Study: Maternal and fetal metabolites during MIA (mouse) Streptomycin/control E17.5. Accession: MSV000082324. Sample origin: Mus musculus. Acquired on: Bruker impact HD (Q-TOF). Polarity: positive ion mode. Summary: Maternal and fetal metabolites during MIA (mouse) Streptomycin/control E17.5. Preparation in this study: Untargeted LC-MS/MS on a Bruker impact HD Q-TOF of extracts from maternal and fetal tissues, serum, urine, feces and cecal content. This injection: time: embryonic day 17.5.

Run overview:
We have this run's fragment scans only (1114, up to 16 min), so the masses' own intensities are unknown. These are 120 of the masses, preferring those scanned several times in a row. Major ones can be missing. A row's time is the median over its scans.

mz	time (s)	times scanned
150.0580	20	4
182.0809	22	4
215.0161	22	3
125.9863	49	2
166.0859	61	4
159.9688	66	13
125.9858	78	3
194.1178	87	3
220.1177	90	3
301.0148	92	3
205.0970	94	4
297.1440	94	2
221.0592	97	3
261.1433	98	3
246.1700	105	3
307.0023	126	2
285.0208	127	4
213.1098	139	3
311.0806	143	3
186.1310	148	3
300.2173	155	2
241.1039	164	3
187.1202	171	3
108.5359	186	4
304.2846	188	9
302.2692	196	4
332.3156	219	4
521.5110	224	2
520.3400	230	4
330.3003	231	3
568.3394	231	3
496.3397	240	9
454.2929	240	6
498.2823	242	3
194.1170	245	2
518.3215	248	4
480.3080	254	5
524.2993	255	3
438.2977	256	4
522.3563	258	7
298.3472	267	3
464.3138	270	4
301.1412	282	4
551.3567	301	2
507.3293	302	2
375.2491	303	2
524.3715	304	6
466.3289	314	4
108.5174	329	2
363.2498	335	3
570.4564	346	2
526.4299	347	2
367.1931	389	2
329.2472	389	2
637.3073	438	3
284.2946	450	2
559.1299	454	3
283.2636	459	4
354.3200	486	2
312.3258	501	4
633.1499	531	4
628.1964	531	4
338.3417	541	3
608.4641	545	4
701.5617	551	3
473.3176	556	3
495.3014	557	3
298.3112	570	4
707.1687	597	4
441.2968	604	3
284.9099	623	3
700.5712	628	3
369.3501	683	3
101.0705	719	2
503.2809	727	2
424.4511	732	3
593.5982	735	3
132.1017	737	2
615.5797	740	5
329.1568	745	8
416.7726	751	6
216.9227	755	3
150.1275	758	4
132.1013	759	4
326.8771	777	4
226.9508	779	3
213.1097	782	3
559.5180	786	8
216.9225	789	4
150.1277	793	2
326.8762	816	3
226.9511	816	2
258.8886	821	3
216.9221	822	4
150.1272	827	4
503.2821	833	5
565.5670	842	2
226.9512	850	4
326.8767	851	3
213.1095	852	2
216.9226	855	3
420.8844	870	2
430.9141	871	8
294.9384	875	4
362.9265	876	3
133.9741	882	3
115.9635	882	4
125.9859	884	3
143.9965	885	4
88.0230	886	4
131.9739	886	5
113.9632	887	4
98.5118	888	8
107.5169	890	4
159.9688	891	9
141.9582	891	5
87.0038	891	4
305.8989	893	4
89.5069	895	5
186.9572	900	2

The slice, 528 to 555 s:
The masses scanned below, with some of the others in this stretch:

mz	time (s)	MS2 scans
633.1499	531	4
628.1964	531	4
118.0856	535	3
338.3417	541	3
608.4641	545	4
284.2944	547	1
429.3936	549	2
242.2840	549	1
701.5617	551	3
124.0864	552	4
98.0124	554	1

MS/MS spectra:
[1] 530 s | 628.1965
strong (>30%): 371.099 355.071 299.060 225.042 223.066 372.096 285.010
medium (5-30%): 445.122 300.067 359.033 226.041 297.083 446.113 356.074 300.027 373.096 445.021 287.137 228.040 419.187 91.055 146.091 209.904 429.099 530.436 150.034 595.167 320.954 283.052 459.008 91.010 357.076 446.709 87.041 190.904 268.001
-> Likely siloxane background ion. Estimated probability 0.95.

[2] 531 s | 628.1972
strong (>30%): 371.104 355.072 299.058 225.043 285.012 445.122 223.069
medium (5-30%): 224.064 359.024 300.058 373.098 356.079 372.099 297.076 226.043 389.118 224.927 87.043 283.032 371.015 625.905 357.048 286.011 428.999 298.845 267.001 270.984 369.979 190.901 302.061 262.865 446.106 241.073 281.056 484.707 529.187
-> Likely siloxane background ion. Estimated probability 0.95.

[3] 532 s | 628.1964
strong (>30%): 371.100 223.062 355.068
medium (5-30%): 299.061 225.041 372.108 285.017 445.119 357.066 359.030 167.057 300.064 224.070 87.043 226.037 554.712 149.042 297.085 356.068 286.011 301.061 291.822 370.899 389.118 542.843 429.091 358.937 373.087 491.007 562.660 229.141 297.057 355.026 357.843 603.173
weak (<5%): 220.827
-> Likely siloxane background ion. Estimated probability 0.95.

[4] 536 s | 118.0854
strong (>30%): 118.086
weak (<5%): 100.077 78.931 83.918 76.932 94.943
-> Best ion formula, uncertain: C5H12NO2+. A better scan would help confirm this.

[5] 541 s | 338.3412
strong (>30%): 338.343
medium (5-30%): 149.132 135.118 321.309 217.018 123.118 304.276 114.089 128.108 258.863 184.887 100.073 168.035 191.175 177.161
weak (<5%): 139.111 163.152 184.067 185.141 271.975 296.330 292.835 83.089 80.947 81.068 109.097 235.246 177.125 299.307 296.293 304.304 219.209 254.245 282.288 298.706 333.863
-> Best ion formula, uncertain: C22H44NO+.

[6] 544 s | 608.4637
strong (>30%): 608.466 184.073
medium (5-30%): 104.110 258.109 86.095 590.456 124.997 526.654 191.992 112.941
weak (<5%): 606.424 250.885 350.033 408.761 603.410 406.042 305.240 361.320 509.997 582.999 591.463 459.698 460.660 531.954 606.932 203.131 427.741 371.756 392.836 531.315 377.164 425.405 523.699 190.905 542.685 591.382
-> Likely the lipid LPC 24:0 (C32H66NO7P, [M+H]+). Estimated probability 0.79.
Peaks: 184.073 C5H15NO4P+; 258.109 C8H21NO6P+; 590.456 C32H65NO6P+ (H2O lost); 608.466 C32H67NO7P+ (precursor)

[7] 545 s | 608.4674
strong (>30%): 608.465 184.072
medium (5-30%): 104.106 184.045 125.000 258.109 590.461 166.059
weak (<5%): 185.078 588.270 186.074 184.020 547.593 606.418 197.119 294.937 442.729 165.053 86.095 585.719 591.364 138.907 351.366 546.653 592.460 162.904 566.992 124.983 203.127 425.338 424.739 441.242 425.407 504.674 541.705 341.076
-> lysophosphatidylcholine; LPC 24:0; C32H66NO7P; [M+H]+.
Peaks: 125.000 C2H6O4P+; 197.119 C11H17O3+; 258.109 C8H21NO6P+; 608.465 C32H67NO7P+ (precursor)

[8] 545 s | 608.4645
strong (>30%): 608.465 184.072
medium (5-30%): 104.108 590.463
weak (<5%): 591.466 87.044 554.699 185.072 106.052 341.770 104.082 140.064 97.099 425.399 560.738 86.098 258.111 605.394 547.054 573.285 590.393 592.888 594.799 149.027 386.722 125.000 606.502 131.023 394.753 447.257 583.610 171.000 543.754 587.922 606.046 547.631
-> lysophosphatidylcholine; LPC 24:0; C32H66NO7P; [M+H]+.
Peaks: 87.044 C4H7O2+; 104.108 C5H14NO+; 608.465 C32H67NO7P+ (precursor)

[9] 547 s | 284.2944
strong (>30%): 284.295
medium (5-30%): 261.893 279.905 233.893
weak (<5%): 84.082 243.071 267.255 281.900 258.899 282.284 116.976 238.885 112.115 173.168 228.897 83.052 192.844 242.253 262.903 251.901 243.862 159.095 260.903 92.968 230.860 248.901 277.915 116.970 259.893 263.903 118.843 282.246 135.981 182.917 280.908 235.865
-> Best ion formula, uncertain: C18H38NO+.

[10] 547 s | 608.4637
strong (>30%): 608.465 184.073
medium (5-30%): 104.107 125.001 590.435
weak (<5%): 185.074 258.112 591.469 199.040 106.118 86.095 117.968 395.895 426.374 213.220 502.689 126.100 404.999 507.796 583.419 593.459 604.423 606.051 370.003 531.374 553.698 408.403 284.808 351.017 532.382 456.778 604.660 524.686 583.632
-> lysophosphatidylcholine; LPC 24:0; C32H66NO7P; [M+H]+.
Peaks: 104.107 C5H14NO+; 125.001 C2H6O4P+; 184.073 C5H15NO4P+; 608.465 C32H67NO7P+ (precursor)

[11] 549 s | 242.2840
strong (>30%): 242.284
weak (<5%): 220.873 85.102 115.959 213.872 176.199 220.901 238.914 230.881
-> Best ion formula, uncertain: C16H36N+.

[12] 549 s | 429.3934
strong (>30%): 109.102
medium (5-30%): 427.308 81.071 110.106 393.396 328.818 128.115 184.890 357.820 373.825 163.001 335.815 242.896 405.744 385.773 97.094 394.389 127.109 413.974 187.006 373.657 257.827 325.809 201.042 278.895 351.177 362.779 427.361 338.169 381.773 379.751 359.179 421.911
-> Best ion formula, uncertain: C26H53O4+.

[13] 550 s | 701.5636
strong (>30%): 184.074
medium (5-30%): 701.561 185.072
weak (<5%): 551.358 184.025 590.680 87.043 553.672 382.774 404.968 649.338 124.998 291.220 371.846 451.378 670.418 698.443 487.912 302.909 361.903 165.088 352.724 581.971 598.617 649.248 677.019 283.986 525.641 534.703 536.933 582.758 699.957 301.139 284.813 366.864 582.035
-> SM 34:2;O2, C39H77N2O6P, [M+H]+; sphingomyelin by its class-specific fragments.
Peaks: 184.074 C5H15NO4P+; 701.561 C39H78N2O6P+ (precursor)

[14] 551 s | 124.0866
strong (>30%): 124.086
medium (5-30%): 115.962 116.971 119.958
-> Best ion formula, uncertain: C6H10N3+.

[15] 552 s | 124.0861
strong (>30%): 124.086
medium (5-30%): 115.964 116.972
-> Composition C6H10N3+; not identified further. A better scan would help confirm this.

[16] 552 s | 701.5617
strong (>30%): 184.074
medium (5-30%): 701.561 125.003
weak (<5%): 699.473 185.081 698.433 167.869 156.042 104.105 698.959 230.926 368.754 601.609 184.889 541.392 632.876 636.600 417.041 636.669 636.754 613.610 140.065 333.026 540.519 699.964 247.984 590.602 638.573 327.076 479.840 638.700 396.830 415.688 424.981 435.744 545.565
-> Fragments are those of a sphingomyelin. Mass fits SM 34:2;O2, C39H77N2O6P, as [M+H]+. Sum composition; the individual chains are not resolved.
Peaks: 184.074 C5H15NO4P+; 701.561 C39H78N2O6P+ (precursor)

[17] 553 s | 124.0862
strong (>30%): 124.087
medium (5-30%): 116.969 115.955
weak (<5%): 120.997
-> Likely inorganic or metal-containing ion. A better scan would help confirm this. Estimated probability 0.75.

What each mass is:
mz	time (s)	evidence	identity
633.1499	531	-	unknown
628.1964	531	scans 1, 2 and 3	probably a siloxane background ion
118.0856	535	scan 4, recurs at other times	tentatively C5H12NO2+ (perhaps background, or a peak's tail)
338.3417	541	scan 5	tentatively C22H44NO+
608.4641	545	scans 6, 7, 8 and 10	likely LPC 24:0, C32H66NO7P [M+H]+
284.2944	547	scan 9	tentatively C18H38NO+
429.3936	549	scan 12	tentatively C26H53O4+
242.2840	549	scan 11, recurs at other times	tentatively C16H36N+ (perhaps background, or a peak's tail)
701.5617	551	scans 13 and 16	SM 34:2;O2, C39H77N2O6P [M+H]+
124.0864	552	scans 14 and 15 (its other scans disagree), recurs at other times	tentatively C6H10N3+ (perhaps background, or a peak's tail)
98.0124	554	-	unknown